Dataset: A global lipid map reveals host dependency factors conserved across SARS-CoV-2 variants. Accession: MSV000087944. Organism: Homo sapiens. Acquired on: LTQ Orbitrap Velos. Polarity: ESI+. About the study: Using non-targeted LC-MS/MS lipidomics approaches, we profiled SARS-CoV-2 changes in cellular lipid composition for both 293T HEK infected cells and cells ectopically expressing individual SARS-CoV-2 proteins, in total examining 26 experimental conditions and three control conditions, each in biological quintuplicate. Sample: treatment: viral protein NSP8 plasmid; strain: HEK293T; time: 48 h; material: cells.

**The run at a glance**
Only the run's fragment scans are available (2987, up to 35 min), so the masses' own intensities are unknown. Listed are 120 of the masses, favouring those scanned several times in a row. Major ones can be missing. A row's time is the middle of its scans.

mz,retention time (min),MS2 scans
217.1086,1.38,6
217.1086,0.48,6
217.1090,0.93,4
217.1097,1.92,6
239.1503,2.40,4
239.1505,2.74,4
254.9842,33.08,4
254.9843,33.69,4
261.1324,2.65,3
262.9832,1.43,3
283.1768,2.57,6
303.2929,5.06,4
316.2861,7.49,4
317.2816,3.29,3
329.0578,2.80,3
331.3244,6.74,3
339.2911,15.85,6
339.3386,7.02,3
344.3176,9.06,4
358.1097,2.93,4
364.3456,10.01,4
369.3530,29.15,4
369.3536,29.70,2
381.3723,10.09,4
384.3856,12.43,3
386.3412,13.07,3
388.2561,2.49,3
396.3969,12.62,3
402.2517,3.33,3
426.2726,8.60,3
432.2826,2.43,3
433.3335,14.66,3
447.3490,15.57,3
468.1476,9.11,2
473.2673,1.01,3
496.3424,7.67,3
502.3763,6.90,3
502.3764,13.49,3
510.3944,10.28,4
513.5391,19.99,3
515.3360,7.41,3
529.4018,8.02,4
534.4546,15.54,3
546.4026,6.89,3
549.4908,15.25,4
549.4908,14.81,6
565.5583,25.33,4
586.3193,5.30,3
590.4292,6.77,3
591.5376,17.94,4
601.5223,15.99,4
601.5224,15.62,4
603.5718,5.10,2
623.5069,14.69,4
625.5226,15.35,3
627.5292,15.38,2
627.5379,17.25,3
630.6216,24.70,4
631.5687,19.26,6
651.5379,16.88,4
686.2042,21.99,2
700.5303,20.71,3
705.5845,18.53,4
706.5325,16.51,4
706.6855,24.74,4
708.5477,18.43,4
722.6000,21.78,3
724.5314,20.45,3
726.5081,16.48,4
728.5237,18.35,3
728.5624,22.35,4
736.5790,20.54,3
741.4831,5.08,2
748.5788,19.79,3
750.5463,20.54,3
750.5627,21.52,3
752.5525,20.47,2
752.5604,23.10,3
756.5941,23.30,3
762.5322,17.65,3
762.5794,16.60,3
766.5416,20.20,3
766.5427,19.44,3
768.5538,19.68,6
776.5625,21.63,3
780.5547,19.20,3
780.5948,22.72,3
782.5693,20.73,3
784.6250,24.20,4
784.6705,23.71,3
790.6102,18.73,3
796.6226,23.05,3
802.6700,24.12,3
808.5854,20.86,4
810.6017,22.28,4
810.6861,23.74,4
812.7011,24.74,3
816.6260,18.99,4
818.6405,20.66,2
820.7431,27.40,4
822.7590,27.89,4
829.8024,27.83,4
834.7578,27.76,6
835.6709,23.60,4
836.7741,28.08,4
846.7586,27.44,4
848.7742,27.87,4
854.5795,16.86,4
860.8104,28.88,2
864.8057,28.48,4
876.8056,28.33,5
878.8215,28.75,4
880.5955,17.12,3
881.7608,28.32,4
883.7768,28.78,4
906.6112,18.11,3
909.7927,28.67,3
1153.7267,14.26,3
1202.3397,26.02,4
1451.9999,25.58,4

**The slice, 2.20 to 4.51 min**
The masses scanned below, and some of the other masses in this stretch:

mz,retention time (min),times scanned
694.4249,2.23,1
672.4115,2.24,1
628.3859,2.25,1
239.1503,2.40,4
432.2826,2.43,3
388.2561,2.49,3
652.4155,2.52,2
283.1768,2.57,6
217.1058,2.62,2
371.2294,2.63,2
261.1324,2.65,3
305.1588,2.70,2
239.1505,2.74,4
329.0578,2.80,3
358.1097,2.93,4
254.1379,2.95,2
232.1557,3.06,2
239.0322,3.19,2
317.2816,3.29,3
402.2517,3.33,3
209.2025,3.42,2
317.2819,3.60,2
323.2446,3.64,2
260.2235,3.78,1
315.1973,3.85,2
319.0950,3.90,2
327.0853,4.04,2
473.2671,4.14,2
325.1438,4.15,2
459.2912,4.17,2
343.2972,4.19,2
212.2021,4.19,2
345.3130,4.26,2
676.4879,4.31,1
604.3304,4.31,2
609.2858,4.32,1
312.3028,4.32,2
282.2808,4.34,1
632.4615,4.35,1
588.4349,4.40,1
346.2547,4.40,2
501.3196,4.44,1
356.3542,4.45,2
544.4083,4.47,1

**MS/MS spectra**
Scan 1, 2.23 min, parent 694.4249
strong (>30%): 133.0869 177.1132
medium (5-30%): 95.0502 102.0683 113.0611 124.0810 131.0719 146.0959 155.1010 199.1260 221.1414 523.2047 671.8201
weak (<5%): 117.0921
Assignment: C30H64NO16+; most likely C30H63NO16 as [M+H]+. No structure assigned.
Peaks:
- 221.1414 C13H19NO2+•
- 177.1132 C8H17O4+
- 133.0869 C6H13O3+
- 131.0719 C6H11O3+
- 117.0921 C6H13O2+
- 113.0611 C6H9O2+
- 95.0502 C6H7O+
Structure candidates, most likely first:
- NOCCOCCOCCOCCOCCOCCOCCOCCOCCOCCOCCOCCOCCOCCOCCO as [M+H]+ 38%
- CC(=O)OCCOCCOCCOCCOCCOCCOCCOCCOCCOCCOCCOCCOCCOCCO as [M+NH4]+ (in silico) 3%
- something else 59%

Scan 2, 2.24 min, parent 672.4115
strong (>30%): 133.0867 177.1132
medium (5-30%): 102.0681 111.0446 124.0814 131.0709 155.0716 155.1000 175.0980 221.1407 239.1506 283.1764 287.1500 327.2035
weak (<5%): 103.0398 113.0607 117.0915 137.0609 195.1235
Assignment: Small ions: 155.0716 C8H11O3+, 133.0867 C6H13O3+, 131.0709 C6H11O3+, 111.0446 C6H7O2+. Commonly read as 133.0867 (polyethylene glycol unit), though other structures fit.

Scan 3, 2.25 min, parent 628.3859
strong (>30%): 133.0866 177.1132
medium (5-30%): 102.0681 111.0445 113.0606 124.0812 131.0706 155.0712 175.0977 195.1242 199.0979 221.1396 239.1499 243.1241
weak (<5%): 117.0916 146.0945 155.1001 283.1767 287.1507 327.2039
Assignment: Small ions: 155.0712 C8H11O3+, 133.0866 C6H13O3+, 131.0706 C6H11O3+, 113.0606 C6H9O2+, 111.0445 C6H7O2+. Commonly read as 133.0866 (polyethylene glycol unit), though other structures fit. Ranked ion formulas (unconfirmed): C36H54NO8+ 0.11.

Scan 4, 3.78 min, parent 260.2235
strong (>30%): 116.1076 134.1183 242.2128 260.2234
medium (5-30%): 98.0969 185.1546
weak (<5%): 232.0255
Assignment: [M+H]+ of C14H29NO3; best candidate, uncertain: N,N-bis(2-hydroxypropyl)octanamide, CCCCCCCC(=O)N(CC(C)O)CC(C)O. Likely class: Fatty Acyls.
Peaks:
- 260.2234 C14H30NO3+ (precursor)
- 242.2128 C14H28NO2+ (loss of H2O)
- 185.1546 C11H21O2+ (loss of C3H9NO)
- 134.1183 C6H16NO2+
- 116.1076 C6H14NO+
- 98.0969 C6H12N+
Structure candidates for C14H29NO3 [M+H]+, most likely first:
- N,N-bis(2-hydroxypropyl)octanamide, CCCCCCCC(=O)N(CC(C)O)CC(C)O 64%
- something else 36%

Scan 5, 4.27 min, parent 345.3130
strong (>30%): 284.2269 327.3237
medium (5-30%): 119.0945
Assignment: Ion formula probably C19H41N2O3+. A better scan would help confirm this. Much of the strong signal is not assigned to this ion.

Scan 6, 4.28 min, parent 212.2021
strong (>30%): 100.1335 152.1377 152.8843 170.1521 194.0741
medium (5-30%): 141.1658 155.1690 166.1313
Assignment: Ion formula probably C13H26NO+. Much of the strong signal is not assigned to this ion.

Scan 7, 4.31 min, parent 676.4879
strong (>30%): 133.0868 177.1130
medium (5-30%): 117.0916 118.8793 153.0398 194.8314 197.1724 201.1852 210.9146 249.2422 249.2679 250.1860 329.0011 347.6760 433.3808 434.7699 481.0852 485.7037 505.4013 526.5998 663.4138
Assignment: Small ions: 133.0868 C6H13O3+, 117.0916 C6H13O2+. Commonly read as 133.0868 (polyethylene glycol unit), though other structures fit.

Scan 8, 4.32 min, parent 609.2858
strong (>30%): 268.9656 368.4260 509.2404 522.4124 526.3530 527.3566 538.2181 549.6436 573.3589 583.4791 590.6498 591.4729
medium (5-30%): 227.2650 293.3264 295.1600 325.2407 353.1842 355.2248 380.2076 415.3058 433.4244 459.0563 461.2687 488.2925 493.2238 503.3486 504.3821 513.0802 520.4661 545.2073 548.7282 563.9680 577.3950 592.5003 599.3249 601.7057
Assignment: The ion is C36H42NaO7+. This ion alone may not settle the call. Much of the strong signal is not assigned to this ion.

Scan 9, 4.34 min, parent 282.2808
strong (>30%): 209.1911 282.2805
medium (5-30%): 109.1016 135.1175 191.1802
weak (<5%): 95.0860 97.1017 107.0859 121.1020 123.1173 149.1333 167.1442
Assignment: Ion formula probably C18H36NO+.
Peaks:
- 282.2805 C18H36NO+ (precursor)
- 209.1911 C14H25O+ (loss of C4H11N)
- 167.1442 C11H19O+
- 149.1333 C11H17+
- 135.1175 C10H15+
- 123.1173 C9H15+
- 121.1020 C9H13+
- 109.1016 C8H13+
- 107.0859 C8H11+
- 97.1017 C7H13+
- 95.0860 C7H11+

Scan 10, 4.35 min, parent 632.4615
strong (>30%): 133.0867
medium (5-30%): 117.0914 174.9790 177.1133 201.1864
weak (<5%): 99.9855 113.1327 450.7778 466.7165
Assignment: [M+NH4]+ of C30H62O12; best candidate, uncertain: CCCCCCCCOCCOCCOCCOCCOCCOCCOCCOCCOCCOCCOCCO. Likely class: Organooxygen compounds.
Peaks:
- 201.1864 C12H25O2+
- 177.1133 C8H17O4+
- 133.0867 C6H13O3+
- 117.0914 C6H13O2+
- 113.1327 C8H17+
Structure candidates for C30H62O12 [M+NH4]+, most likely first:
- CCCCCCCCOCCOCCOCCOCCOCCOCCOCCOCCOCCOCCOCCO 64%
- something else 36%

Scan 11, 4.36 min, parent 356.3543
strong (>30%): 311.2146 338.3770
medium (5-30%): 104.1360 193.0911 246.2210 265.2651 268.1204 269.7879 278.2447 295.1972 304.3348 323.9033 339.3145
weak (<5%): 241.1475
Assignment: Ion formula probably C22H46NO2+. Much of the strong signal is not assigned to this ion.

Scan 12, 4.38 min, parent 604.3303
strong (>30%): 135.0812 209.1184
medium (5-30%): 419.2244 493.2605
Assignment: Likely CC(C)(c1ccc(O)cc1)c1ccc(OCC(O)COc2ccc(C(C)(C)c3ccc(OCC(O)CO)cc3)cc2)cc1 (C36H42O7, [M+NH4]+). Likely class: Benzene and substituted derivatives.
Peaks:
- 493.2605 C30H37O6+
- 419.2244 C27H31O4+
- 209.1184 C12H17O3+ from *C(C)(C)c1ccc(OCC(O)CO)cc1
- 135.0812 C9H11O+ from *C(C)(C)c1ccc(O)cc1
Structure candidates for C36H42O7 [M+NH4]+, most likely first:
- CC(C)(c1ccc(O)cc1)c1ccc(OCC(O)COc2ccc(C(C)(C)c3ccc(OCC(O)CO)cc3)cc2)cc1 75%
- CC(C)(c1ccc(OCC(O)CO)cc1)c1ccc(Oc2ccc(C(C)(C)c3ccc(OCC(O)CO)cc3)cc2)cc1 4%
- something else 21%

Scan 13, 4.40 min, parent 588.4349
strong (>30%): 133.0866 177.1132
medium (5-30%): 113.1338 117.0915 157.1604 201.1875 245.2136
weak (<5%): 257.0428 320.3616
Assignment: Small ions: 133.0866 C6H13O3+, 117.0915 C6H13O2+. Commonly read as 133.0866 (polyethylene glycol unit), though other structures fit.

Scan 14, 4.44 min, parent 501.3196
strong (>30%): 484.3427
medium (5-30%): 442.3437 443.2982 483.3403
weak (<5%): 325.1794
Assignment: Ion formula probably C25H45N2O8+. This ion alone may not settle the call. Much of the strong signal is not assigned to this ion.

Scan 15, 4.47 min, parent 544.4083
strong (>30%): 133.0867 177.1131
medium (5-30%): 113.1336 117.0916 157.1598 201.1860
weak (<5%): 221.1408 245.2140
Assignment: [M+NH4]+ of C26H54O10; best candidate, uncertain: CCCCCCCCOCCOCCOCCOCCOCCOCCOCCOCCOCCO. Likely class: Organooxygen compounds.
Peaks:
- 201.1860 C12H25O2+
- 177.1131 C8H17O4+
- 157.1598 C10H21O+
- 133.0867 C6H13O3+
- 117.0916 C6H13O2+
- 113.1336 C8H17+
Structure candidates for C26H54O10 [M+NH4]+, most likely first:
- CCCCCCCCOCCOCCOCCOCCOCCOCCOCCOCCOCCO 55%
- CCCCC(CC)COCCOCCOCCOCCOCCOCCOCCOCCOCCO 6%
- something else 39%

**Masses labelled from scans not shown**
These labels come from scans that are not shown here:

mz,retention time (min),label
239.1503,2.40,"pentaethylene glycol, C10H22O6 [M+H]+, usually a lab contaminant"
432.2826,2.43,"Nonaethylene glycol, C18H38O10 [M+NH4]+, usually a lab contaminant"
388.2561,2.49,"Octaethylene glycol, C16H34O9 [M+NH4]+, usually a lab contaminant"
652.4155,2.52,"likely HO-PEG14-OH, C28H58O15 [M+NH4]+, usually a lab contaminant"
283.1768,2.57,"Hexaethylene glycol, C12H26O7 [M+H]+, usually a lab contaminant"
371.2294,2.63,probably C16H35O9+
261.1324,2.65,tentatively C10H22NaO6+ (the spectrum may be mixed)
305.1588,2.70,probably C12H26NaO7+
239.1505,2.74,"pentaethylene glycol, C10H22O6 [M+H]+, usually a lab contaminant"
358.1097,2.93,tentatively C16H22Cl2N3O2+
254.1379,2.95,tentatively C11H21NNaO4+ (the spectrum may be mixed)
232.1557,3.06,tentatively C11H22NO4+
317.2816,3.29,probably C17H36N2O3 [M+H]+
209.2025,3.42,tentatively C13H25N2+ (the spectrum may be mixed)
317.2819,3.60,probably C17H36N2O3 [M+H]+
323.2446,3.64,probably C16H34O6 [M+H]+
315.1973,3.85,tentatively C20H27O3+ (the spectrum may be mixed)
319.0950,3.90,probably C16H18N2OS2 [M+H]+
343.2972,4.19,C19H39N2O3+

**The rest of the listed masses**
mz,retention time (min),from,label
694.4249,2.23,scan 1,probably C30H63NO16 [M+H]+
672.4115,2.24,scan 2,unassigned
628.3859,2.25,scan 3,unassigned
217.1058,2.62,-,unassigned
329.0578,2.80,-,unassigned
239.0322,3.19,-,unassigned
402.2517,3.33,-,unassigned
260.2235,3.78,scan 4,"tentatively N,N-bis(2-hydroxypropyl)octanamide, C14H29NO3 [M+H]+, usually a lab contaminant"
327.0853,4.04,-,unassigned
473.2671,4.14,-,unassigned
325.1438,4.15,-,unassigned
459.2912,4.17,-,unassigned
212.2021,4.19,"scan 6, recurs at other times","tentatively C13H26NO+ (the spectrum may be mixed) (perhaps background, or a peak's tail)"
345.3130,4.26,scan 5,tentatively C19H41N2O3+ (the spectrum may be mixed)
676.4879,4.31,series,"likely a PEG-type polymer or detergent, one of a series with steps of C2H4O"
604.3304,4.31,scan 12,"likely CC(C)(c1ccc(O)cc1)c1ccc(OCC(O)COc2ccc(C(C)(C)c3ccc(OCC(O)CO)cc3)cc2)cc1, C36H42O7 [M+NH4]+, usually a lab contaminant"
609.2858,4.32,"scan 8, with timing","probably [M+Na]+ of the molecule that gives 604.3304 (C36H42O7), usually a lab contaminant"
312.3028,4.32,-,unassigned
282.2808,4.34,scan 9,tentatively C18H36NO+
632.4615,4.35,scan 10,"tentatively CCCCCCCCOCCOCCOCCOCCOCCOCCOCCOCCOCCOCCOCCO, C30H62O12 [M+NH4]+, usually a lab contaminant"
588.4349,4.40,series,"likely a PEG-type polymer or detergent, one of a series with steps of C2H4O"
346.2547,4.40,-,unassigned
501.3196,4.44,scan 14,tentatively C25H45N2O8+ (the spectrum may be mixed)
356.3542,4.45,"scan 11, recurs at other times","tentatively C22H46NO2+ (the spectrum may be mixed) (perhaps background, or a peak's tail)"
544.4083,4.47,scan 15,"tentatively CCCCCCCCOCCOCCOCCOCCOCCOCCOCCOCCOCCO, C26H54O10 [M+NH4]+, usually a lab contaminant"

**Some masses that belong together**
- At 4.31 min, 2 masses probably come from one molecule, likely CC(C)(c1ccc(O)cc1)c1ccc(OCC(O)COc2ccc(C(C)(C)c3ccc(OCC(O)CO)cc3)cc2)cc1 (C36H42O7), usually a lab contaminant: 604.3304 [M+NH4]+ and 609.2858 [M+Na]+.